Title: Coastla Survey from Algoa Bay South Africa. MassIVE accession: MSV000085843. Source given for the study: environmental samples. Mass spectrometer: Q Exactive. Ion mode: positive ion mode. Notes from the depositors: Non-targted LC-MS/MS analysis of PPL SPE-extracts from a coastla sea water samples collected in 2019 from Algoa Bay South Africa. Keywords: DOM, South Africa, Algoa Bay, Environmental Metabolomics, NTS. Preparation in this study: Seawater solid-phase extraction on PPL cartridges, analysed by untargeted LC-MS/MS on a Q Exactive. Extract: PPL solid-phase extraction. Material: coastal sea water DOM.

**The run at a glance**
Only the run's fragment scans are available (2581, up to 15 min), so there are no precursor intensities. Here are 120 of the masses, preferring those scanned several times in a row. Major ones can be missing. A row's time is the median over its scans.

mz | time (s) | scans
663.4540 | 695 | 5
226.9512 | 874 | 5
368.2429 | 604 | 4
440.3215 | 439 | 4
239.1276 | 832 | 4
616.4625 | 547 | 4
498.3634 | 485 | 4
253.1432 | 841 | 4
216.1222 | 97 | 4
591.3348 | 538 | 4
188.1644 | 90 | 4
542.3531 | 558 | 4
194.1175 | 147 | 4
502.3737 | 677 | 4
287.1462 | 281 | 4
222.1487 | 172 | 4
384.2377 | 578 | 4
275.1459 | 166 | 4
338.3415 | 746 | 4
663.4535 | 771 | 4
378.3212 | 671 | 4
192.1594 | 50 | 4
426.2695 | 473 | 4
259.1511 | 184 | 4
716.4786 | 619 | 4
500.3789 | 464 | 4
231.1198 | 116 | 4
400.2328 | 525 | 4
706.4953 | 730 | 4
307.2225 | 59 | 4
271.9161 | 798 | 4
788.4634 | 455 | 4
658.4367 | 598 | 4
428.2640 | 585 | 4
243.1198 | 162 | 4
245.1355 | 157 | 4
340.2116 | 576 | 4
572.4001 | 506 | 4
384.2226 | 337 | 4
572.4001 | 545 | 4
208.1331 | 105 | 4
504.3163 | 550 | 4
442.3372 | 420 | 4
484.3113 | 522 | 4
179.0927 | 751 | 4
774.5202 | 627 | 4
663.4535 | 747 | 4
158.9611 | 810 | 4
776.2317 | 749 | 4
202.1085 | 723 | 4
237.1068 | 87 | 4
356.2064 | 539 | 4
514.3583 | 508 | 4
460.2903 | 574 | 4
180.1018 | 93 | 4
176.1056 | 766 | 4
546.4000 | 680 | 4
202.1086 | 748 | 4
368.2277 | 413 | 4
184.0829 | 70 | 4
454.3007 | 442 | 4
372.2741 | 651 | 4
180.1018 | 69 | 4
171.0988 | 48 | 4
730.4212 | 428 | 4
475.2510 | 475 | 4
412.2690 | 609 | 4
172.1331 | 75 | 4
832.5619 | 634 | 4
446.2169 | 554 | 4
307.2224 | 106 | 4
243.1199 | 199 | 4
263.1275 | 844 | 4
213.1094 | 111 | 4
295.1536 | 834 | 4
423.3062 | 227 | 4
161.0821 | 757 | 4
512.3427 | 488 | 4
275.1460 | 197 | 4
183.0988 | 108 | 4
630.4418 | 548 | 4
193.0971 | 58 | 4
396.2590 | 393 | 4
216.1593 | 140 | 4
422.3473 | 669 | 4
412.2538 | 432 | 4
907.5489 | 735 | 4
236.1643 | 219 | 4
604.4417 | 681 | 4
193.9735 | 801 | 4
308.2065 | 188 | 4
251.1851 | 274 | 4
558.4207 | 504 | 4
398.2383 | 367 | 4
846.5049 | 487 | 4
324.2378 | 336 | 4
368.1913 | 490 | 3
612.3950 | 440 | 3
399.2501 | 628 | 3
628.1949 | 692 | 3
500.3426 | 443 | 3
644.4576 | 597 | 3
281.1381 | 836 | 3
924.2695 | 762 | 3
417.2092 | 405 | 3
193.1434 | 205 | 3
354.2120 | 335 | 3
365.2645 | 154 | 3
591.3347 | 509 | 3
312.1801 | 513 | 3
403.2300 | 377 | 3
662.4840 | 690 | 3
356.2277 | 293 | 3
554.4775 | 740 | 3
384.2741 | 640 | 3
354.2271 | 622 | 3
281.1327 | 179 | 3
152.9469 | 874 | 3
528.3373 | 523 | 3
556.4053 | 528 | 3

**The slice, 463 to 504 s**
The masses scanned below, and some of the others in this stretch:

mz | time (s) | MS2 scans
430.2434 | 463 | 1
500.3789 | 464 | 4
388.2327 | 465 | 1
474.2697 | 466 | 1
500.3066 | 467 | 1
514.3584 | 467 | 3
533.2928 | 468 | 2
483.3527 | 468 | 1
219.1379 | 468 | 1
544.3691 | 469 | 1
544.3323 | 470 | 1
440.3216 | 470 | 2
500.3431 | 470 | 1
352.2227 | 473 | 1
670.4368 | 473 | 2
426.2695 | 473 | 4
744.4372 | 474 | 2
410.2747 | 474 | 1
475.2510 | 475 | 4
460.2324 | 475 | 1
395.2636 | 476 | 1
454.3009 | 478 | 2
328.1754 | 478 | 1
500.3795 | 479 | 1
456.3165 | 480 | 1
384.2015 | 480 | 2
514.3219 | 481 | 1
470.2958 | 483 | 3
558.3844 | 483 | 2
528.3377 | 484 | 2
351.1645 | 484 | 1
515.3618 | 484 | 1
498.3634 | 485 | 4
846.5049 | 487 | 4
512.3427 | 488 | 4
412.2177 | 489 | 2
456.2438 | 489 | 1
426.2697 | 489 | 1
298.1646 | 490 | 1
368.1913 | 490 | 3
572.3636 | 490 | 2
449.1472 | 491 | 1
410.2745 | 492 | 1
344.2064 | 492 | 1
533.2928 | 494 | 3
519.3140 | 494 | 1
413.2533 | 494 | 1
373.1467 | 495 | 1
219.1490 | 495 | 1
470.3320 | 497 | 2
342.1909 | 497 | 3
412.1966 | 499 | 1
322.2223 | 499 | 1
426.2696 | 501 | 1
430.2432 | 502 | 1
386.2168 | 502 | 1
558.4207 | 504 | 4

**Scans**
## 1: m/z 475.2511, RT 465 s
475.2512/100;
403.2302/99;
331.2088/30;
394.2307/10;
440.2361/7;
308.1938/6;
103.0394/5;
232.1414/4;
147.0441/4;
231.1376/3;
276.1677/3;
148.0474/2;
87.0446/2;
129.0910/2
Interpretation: Likely formula C21H40O10 ([M+Na]+, ion C21H40NaO10+). Confidence 0.79.
Peak formulas, by exact mass: 475.2512 C21H40NaO10+ (precursor); 403.2302 C18H36NaO8+ (C3H4O2 lost); 331.2088 C15H32NaO6+; 103.0394 C4H7O3+

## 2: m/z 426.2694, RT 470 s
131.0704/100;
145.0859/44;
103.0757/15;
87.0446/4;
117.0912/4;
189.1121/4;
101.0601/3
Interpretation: Likely formula C19H36O9 ([M+NH4]+, ion C19H40NO9+). Confidence 0.73.
Peak formulas, by exact mass: 145.0859 C7H13O3+; 131.0704 C6H11O3+; 103.0757 C5H11O2+; 87.0446 C4H7O2+

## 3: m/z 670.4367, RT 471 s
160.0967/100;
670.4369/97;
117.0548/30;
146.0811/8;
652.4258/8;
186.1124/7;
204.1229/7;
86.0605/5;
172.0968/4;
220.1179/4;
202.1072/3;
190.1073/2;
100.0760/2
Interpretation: Ranked ion formulas (unconfirmed): C32H64NO13+ 0.56; C36H66NO6P2+ 0.23. If C32H64NO13+: fragment formulas: 652.4258 C32H62NO12+, 220.1179 C9H18NO5+, 204.1229 C9H18NO4+, 186.1124 C9H16NO3+, 172.0968 C8H14NO3+, 160.0967 C7H14NO3+, 146.0811 C6H12NO3+, 117.0548 C5H9O3+, 86.0605 C4H8NO+.

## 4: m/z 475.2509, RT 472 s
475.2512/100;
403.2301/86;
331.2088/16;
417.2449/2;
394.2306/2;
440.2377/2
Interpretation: Likely formula C21H40O10 ([M+Na]+, ion C21H40NaO10+). Confidence 0.83. Class: Carboxylic acids and derivatives.
Peak formulas, by exact mass: 475.2512 C21H40NaO10+ (precursor); 403.2301 C18H36NaO8+ (C3H4O2 lost); 331.2088 C15H32NaO6+

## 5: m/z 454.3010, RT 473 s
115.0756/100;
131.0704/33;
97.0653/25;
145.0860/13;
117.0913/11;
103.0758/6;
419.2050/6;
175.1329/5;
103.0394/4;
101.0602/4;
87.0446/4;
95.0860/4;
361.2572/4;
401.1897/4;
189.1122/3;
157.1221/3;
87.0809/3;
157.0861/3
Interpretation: Ranked ion formulas (unconfirmed): C21H44NO9+ 0.83. If right, neutral C21H40O9, [M+NH4]+. If C21H44NO9+: fragment formulas: 175.1329 C9H19O3+, 145.0860 C7H13O3+, 131.0704 C6H11O3+, 117.0913 C6H13O2+, 115.0756 C6H11O2+, 103.0758 C5H11O2+, 97.0653 C6H9O+.

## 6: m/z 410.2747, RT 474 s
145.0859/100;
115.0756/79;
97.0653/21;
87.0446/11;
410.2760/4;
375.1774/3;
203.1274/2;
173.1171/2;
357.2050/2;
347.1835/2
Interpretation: Ranked ion formulas (unconfirmed): C19H40NO8+ 0.79. If right, neutral C19H36O8, [M+NH4]+. If C19H40NO8+: fragment formulas: 145.0859 C7H13O3+, 115.0756 C6H11O2+, 97.0653 C6H9O+, 87.0446 C4H7O2+.

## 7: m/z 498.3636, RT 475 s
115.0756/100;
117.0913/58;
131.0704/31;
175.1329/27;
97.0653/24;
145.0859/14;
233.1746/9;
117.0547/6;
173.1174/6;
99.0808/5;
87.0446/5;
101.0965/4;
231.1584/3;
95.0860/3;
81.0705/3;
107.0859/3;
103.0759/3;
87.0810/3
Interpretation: Likely formula C24H48O9 ([M+NH4]+, ion C24H52NO9+). Confidence 0.74.
Peak formulas, by exact mass: 233.1746 C12H25O4+; 175.1329 C9H19O3+; 173.1174 C9H17O3+; 145.0859 C7H13O3+; 131.0704 C6H11O3+; 117.0913 C6H13O2+; 117.0547 C5H9O3+; 115.0756 C6H11O2+; 99.0808 C6H11O+; 97.0653 C6H9O+; 87.0446 C4H7O2+

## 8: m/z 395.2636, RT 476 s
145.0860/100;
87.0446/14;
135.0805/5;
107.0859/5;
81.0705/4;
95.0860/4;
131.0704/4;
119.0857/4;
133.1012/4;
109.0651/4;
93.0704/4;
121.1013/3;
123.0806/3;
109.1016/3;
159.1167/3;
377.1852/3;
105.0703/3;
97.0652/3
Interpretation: Ranked ion formulas (unconfirmed): C19H39O8+ 0.76. If right, neutral C19H38O8, [M+H]+. If C19H39O8+: peaks explained: 145.0860 C7H13O3+, 135.0805 C9H11O+, 131.0704 C6H11O3+, 107.0859 C8H11+, 95.0860 C7H11+, 87.0446 C4H7O2+, 81.0705 C6H9+.

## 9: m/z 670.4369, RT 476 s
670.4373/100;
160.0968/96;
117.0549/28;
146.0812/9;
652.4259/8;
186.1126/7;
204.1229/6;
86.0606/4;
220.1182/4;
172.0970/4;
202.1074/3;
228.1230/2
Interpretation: Ranked ion formulas (unconfirmed): C32H64NO13+ 0.71. If C32H64NO13+: assigned ions: 652.4259 C32H62NO12+, 220.1182 C9H18NO5+, 204.1229 C9H18NO4+, 186.1126 C9H16NO3+, 160.0968 C7H14NO3+, 146.0812 C6H12NO3+, 117.0549 C5H9O3+, 86.0606 C4H8NO+.

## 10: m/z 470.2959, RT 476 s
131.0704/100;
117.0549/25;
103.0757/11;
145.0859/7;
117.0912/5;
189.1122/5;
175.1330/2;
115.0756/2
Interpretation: Likely formula C21H40O10 ([M+NH4]+, ion C21H44NO10+). A better scan would help confirm this. Confidence 0.80.
Structure candidates for C21H40O10 [M+NH4]+, most likely first: C=COCCOCCOCCOCCOCCOCCOCCOCCC(=O)OCC (0.14); other (0.86)
Peak formulas, by exact mass: 189.1122 C9H17O4+; 145.0859 C7H13O3+; 131.0704 C6H11O3+; 117.0912 C6H13O2+; 117.0549 C5H9O3+; 103.0757 C5H11O2+

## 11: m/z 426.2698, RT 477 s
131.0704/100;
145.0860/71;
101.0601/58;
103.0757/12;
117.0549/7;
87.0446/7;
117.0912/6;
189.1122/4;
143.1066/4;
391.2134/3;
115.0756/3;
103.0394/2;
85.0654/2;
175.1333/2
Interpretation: Likely formula C19H36O9 ([M+NH4]+, ion C19H40NO9+). Confidence 0.74.
Peak formulas, by exact mass: 189.1122 C9H17O4+; 145.0860 C7H13O3+; 131.0704 C6H11O3+; 117.0912 C6H13O2+; 117.0549 C5H9O3+; 103.0757 C5H11O2+; 101.0601 C5H9O2+; 87.0446 C4H7O2+

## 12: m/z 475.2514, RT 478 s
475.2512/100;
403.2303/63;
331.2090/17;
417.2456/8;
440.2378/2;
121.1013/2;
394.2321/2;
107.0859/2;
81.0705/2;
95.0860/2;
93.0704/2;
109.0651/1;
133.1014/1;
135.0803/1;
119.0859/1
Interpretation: Likely formula C21H40O10 ([M+Na]+, ion C21H40NaO10+). Confidence 0.79.
Peak formulas, by exact mass: 475.2512 C21H40NaO10+ (precursor); 417.2456 C19H38NaO8+ (C2H2O2 lost); 403.2303 C18H36NaO8+ (C3H4O2 lost); 331.2090 C15H32NaO6+

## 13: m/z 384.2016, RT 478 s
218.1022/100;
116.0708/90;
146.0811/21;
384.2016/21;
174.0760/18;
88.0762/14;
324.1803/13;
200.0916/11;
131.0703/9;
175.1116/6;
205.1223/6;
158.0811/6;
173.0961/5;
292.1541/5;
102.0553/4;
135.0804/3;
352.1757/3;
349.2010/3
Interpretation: Likely formula C19H29NO7 ([M+H]+, ion C19H30NO7+). Confidence 0.83.
Peak formulas, by exact mass: 384.2016 C19H30NO7+ (precursor); 324.1803 C17H26NO5+ (C2H4O2 lost); 292.1541 C16H22NO4+ (C3H8O3 lost); 218.1022 C9H16NO5+; 205.1223 C13H17O2+; 200.0916 C9H14NO4+; 175.1116 C12H15O+; 174.0760 C7H12NO4+; 173.0961 C12H13O+; 158.0811 C7H12NO3+; 146.0811 C6H12NO3+; 131.0703 C6H11O3+; 116.0708 C5H10NO2+; 88.0762 C4H10NO+

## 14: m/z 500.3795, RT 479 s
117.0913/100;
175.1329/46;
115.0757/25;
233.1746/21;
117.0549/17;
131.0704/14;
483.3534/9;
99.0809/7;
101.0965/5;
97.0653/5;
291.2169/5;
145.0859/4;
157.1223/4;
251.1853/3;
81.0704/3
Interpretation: Likely PPG (8), CC(O)COC(C)COC(C)COC(C)COC(C)COC(C)COC(C)COC(C)CO (C24H50O9, [M+NH4]+). Confidence 0.76. Class: Organooxygen compounds.
Structure candidates for C24H50O9 [M+NH4]+, most likely first: PPG (8), CC(O)COC(C)COC(C)COC(C)COC(C)COC(C)COC(C)COC(C)CO (0.76); OCCCOCCCOCCCOCCCOCCCOCCCOCCCOCCCO (0.05); CC(O)COC(C)COC(C)COC(C)COCC(C)OCC(C)OCC(C)OCC(C)O (0.04); other (0.15)
Peak formulas, by exact mass: 483.3534 C24H51O9+ (NH3 lost); 233.1746 C12H25O4+; 175.1329 C9H19O3+; 131.0704 C6H11O3+; 117.0913 C6H13O2+; 117.0549 C5H9O3+; 115.0757 C6H11O2+; 101.0965 C6H13O+; 99.0809 C6H11O+; 97.0653 C6H9O+

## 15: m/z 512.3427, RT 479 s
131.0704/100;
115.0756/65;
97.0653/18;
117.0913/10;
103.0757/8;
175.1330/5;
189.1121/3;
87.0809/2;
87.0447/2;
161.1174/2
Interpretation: Best ion formula, uncertain: C24H50NO10+. Confidence 0.59.
Peak formulas, by exact mass: 175.1330 C9H19O3+; 131.0704 C6H11O3+; 117.0913 C6H13O2+; 115.0756 C6H11O2+; 103.0757 C5H11O2+; 97.0653 C6H9O+

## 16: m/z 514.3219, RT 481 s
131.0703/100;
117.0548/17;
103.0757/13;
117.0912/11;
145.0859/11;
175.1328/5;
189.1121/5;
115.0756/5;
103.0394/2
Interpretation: Likely formula C23H44O11 ([M+NH4]+, ion C23H48NO11+). Confidence 0.86.
Peak formulas, by exact mass: 189.1121 C9H17O4+; 175.1328 C9H19O3+; 145.0859 C7H13O3+; 131.0703 C6H11O3+; 117.0912 C6H13O2+; 117.0548 C5H9O3+; 115.0756 C6H11O2+; 103.0757 C5H11O2+

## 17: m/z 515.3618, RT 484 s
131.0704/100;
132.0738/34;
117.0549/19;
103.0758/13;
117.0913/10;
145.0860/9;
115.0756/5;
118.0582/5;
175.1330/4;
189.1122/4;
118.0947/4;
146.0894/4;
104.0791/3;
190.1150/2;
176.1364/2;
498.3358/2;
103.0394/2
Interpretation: Low-mass fragments fit 145.0860 C7H13O3+, 131.0704 C6H11O3+, 117.0913 C6H13O2+, 117.0549 C5H9O3+, 103.0758 C5H11O2+.

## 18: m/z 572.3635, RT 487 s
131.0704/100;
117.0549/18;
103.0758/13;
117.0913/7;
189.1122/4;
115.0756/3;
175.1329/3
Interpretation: Likely formula C26H50O12 ([M+NH4]+, ion C26H54NO12+). Confidence 0.97.
Peak formulas, by exact mass: 189.1122 C9H17O4+; 131.0704 C6H11O3+; 117.0913 C6H13O2+; 117.0549 C5H9O3+; 103.0758 C5H11O2+

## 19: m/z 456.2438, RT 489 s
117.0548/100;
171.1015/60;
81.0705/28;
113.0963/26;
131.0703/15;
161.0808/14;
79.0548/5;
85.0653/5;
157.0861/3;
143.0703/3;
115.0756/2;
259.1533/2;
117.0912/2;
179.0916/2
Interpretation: Likely formula C19H34O11 ([M+NH4]+, ion C19H38NO11+). Confidence 0.88.
Peak formulas, by exact mass: 171.1015 C9H15O3+; 161.0808 C7H13O4+; 131.0703 C6H11O3+; 117.0548 C5H9O3+; 113.0963 C7H13O+; 85.0653 C5H9O+; 81.0705 C6H9+; 79.0548 C6H7+

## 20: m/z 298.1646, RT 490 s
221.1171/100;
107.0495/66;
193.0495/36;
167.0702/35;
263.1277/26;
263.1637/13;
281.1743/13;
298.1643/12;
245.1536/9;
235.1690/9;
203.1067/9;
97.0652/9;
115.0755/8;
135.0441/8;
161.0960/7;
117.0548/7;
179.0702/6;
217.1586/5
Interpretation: Likely formula C15H20O5 ([M+NH4]+, ion C15H24NO5+). Confidence 0.99.
Peak formulas, by exact mass: 298.1643 C15H24NO5+ (precursor); 263.1277 C15H19O4+ (H2O + NH3 lost); 221.1171 C13H17O3+ (C2H7NO2 lost); 203.1067 C13H15O2+; 179.0702 C10H11O3+; 167.0702 C9H11O3+; 161.0960 C11H13O+; 135.0441 C8H7O2+; 117.0548 C5H9O3+; 115.0755 C6H11O2+; 107.0495 C7H7O+; 97.0652 C6H9O+

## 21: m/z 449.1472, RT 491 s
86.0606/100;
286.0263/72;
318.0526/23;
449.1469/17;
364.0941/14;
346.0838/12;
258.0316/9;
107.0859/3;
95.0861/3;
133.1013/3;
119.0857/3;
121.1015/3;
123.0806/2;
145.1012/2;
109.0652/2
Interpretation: Likely formula C22H25ClN2O6 ([M+H]+, ion C22H26ClN2O6+). Confidence 0.94.
Structure candidates for C22H25ClN2O6 [M+H]+, most likely first: CCOC(=O)c1c(COCCNC(C)=O)nc(C)c(C(=O)OC)c1-c1ccccc1Cl (in silico) (0.20); other (0.80)
Peak formulas, by exact mass: 449.1469 C22H26ClN2O6+ (precursor); 364.0941 C18H19ClNO5+ (C4H7NO lost); 346.0838 C18H17ClNO4+; 318.0526 C16H13ClNO4+; 286.0263 C15H9ClNO3+; 258.0316 C14H9ClNO2+; 86.0606 C4H8NO+

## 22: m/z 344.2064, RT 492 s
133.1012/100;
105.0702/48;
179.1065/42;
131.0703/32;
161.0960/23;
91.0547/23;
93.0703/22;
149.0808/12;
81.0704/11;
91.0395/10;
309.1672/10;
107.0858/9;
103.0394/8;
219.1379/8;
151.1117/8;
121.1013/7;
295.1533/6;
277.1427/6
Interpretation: Likely formula C17H26O6 ([M+NH4]+, ion C17H30NO6+). Confidence 0.98.
Peak formulas, by exact mass: 295.1533 C16H23O5+; 277.1427 C16H21O4+; 219.1379 C14H19O2+; 179.1065 C11H15O2+; 161.0960 C11H13O+; 151.1117 C10H15O+; 149.0808 C6H13O4+; 133.1012 C10H13+; 131.0703 C6H11O3+; 121.1013 C9H13+; 107.0858 C8H11+; 105.0702 C8H9+; 103.0394 C4H7O3+; 93.0703 C7H9+; 91.0547 C7H7+; 91.0395 C3H7O3+; 81.0704 C6H9+

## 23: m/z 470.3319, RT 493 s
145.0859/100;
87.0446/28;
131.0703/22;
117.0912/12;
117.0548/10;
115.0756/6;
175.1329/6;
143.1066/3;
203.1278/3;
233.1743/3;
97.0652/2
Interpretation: Likely formula C22H44O9 ([M+NH4]+, ion C22H48NO9+). Confidence 0.84.
Peak formulas, by exact mass: 175.1329 C9H19O3+; 145.0859 C7H13O3+; 131.0703 C6H11O3+; 117.0912 C6H13O2+; 117.0548 C5H9O3+; 115.0756 C6H11O2+; 87.0446 C4H7O2+

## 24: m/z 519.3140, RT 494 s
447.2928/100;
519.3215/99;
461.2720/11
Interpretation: Ranked ion formulas (unconfirmed): C30H47O5S+ 0.56. If right, neutral C30H46O5S, [M+H]+. If C30H47O5S+: assigned ions: 461.2720 C27H41O4S+, 447.2928 C27H43O3S+.

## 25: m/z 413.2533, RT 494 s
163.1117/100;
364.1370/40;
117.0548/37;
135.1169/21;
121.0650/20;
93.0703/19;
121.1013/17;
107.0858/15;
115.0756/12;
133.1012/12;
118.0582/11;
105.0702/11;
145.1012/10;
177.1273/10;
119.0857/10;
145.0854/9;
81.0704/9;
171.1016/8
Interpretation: Likely formula C22H36O7 ([M+H]+, ion C22H37O7+). Confidence 0.84.
Peak formulas, by exact mass: 177.1273 C12H17O+; 171.1016 C9H15O3+; 163.1117 C11H15O+; 145.1012 C11H13+; 145.0854 C7H13O3+; 135.1169 C10H15+; 133.1012 C10H13+; 121.1013 C9H13+; 121.0650 C8H9O+; 119.0857 C9H11+; 117.0548 C5H9O3+; 115.0756 C6H11O2+; 107.0858 C8H11+; 105.0702 C8H9+; 93.0703 C7H9+; 81.0704 C6H9+

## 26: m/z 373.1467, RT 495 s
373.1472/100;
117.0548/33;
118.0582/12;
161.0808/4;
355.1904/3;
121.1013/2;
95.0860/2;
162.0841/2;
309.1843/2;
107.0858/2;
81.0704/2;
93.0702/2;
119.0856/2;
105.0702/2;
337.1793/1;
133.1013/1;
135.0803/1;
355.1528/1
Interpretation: Likely formula C15H26O9 ([M+Na]+, ion C15H26NaO9+). Another ion of the same compound would help confirm this. Confidence 0.82.
Peak formulas, by exact mass: 373.1472 C15H26NaO9+ (precursor); 161.0808 C7H13O4+; 135.0803 C9H11O+; 133.1013 C10H13+; 121.1013 C9H13+; 119.0856 C9H11+; 117.0548 C5H9O3+; 107.0858 C8H11+; 105.0702 C8H9+; 95.0860 C7H11+; 93.0702 C7H9+; 81.0704 C6H9+

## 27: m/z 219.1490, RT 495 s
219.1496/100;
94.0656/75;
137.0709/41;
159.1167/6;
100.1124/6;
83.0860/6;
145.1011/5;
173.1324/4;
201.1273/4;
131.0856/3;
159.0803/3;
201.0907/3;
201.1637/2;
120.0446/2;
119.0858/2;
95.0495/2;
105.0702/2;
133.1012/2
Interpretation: Likely 1-cyclohexyl-3-phenylurea, O=C(Nc1ccccc1)NC1CCCCC1 (C13H18N2O, [M+H]+). Confidence 0.77. Class: Benzene and substituted derivatives.
Structure candidates for C13H18N2O [M+H]+, most likely first: 1-cyclohexyl-3-phenylurea, O=C(Nc1ccccc1)NC1CCCCC1 (0.77); other (0.23)
Peak formulas, by exact mass: 219.1496 C13H19N2O+ (precursor); 159.1167 C12H15+ (CH4N2O lost); 159.0803 C11H11O+ (C2H8N2 lost); 145.1011 C11H13+ (C2H6N2O lost); 137.0709 C7H9N2O+ (C6H10 lost); 131.0856 C10H11+ (C3H8N2O lost); 100.1124 C6H14N+; 94.0656 C6H8N+; 83.0860 C6H11+

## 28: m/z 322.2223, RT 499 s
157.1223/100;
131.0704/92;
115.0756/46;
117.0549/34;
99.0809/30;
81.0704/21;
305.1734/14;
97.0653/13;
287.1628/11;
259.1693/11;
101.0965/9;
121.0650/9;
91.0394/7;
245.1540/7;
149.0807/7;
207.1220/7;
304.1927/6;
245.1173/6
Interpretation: Likely formula C15H28O6 ([M+NH4]+, ion C15H32NO6+). Confidence 0.99.
Peak formulas, by exact mass: 207.1220 C9H19O5+; 157.1223 C9H17O2+; 149.0807 C6H13O4+; 131.0704 C6H11O3+; 121.0650 C8H9O+; 117.0549 C5H9O3+; 115.0756 C6H11O2+; 101.0965 C6H13O+; 99.0809 C6H11O+; 97.0653 C6H9O+; 91.0394 C3H7O3+; 81.0704 C6H9+

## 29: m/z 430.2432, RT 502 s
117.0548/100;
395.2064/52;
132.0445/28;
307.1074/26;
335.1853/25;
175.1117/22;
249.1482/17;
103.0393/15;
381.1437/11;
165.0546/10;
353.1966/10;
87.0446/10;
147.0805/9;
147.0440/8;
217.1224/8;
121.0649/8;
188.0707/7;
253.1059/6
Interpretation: Best ion formula, uncertain: C21H36NO8+. Confidence 0.61.
Peak formulas, by exact mass: 395.2064 C21H31O7+ (H2O + NH3 lost); 353.1966 C19H29O6+ (C2H7NO2 lost); 335.1853 C19H27O5+; 249.1482 C15H21O3+; 217.1224 C14H17O2+; 188.0707 C11H10NO2+; 175.1117 C12H15O+; 165.0546 C9H9O3+; 147.0805 C10H11O+; 147.0440 C9H7O2+; 132.0445 C8H6NO+; 121.0649 C8H9O+; 117.0548 C5H9O3+; 103.0393 C4H7O3+; 87.0446 C4H7O2+

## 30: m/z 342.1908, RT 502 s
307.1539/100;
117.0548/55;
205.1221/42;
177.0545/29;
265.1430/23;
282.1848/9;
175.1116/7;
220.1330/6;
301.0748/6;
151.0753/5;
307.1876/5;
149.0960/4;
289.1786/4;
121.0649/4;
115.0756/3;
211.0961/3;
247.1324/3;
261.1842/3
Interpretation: Likely formula C17H24O6 ([M+NH4]+, ion C17H28NO6+). Confidence 0.97.
Peak formulas, by exact mass: 307.1539 C17H23O5+ (H2O + NH3 lost); 265.1430 C15H21O4+ (C2H7NO2 lost); 220.1330 C13H18NO2+; 205.1221 C13H17O2+; 177.0545 C10H9O3+; 175.1116 C12H15O+; 151.0753 C9H11O2+; 149.0960 C10H13O+; 117.0548 C5H9O3+

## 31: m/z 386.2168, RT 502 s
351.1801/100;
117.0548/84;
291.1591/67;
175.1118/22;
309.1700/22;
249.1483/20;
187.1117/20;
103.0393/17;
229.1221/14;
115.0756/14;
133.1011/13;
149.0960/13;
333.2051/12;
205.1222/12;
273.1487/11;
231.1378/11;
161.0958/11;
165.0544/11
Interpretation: Likely formula C19H28O7 ([M+NH4]+, ion C19H32NO7+). Confidence 0.78.
Peak formulas, by exact mass: 351.1801 C19H27O6+ (H2O + NH3 lost); 309.1700 C17H25O5+ (C2H7NO2 lost); 291.1591 C17H23O4+; 273.1487 C17H21O3+; 249.1483 C15H21O3+; 205.1222 C13H17O2+; 187.1117 C13H15O+; 175.1118 C12H15O+; 165.0544 C9H9O3+; 161.0958 C11H13O+; 149.0960 C10H13O+; 133.1011 C10H13+; 117.0548 C5H9O3+; 115.0756 C6H11O2+; 103.0393 C4H7O3+

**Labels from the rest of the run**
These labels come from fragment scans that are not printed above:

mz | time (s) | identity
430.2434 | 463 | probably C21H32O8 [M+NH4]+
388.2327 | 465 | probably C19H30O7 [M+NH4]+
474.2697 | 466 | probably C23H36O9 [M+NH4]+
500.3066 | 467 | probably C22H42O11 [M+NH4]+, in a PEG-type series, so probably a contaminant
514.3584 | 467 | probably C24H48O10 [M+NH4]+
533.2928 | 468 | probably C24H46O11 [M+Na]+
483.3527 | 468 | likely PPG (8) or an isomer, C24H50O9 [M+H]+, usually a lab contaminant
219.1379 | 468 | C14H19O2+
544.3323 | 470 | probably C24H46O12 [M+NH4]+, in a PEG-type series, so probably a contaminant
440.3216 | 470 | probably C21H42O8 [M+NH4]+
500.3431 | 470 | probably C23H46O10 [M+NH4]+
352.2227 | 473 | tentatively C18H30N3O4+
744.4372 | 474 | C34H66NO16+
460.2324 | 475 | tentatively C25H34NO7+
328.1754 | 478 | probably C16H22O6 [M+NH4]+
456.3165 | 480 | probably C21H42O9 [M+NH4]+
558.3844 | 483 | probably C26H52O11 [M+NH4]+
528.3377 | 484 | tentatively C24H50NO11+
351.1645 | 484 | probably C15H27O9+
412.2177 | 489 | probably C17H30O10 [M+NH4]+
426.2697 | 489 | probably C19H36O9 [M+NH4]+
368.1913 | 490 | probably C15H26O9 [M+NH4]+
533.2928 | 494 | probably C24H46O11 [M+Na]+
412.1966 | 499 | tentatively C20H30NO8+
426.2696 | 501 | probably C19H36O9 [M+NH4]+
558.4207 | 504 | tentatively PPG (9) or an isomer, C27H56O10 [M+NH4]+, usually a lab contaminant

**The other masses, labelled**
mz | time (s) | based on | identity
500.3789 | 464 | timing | probably [M+NH4]+ of the molecule that gives 483.3527 (likely PPG (8) or an isomer), usually a lab contaminant
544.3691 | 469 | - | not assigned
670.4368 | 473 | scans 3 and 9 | not assigned
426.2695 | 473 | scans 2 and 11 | probably C19H36O9 [M+NH4]+
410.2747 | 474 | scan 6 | not assigned
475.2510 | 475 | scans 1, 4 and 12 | probably C21H40O10 [M+Na]+
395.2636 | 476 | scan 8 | not assigned
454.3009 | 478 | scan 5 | not assigned
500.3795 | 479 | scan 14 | likely PPG (8), C24H50O9 [M+NH4]+, usually a lab contaminant
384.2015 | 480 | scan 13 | probably C19H29NO7 [M+H]+
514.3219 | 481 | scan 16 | probably C23H44O11 [M+NH4]+
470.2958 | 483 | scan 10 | probably C21H40O10 [M+NH4]+
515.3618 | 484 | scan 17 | not assigned
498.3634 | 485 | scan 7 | probably C24H48O9 [M+NH4]+
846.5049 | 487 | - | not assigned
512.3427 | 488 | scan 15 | tentatively C24H50NO10+
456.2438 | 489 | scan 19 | probably C19H34O11 [M+NH4]+
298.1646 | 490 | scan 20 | probably C15H20O5 [M+NH4]+
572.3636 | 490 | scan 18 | probably C26H50O12 [M+NH4]+
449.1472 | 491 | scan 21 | probably C22H25ClN2O6 [M+H]+
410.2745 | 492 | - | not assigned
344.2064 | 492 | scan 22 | probably C17H26O6 [M+NH4]+
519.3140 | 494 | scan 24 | not assigned
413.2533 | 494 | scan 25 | probably C22H36O7 [M+H]+
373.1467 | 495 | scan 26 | probably C15H26O9 [M+Na]+
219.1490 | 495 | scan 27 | likely 1-cyclohexyl-3-phenylurea, C13H18N2O [M+H]+
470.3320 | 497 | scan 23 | probably C22H44O9 [M+NH4]+
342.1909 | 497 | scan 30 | probably C17H24O6 [M+NH4]+
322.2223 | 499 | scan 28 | probably C15H28O6 [M+NH4]+
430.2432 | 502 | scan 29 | tentatively C21H36NO8+
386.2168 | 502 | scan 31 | probably C19H28O7 [M+NH4]+

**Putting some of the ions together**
- At 468 s, 2 masses probably come from one molecule, likely PPG (8) or an isomer (C24H50O9), usually a lab contaminant: 483.3527 [M+H]+ and 500.3789 [M+NH4]+.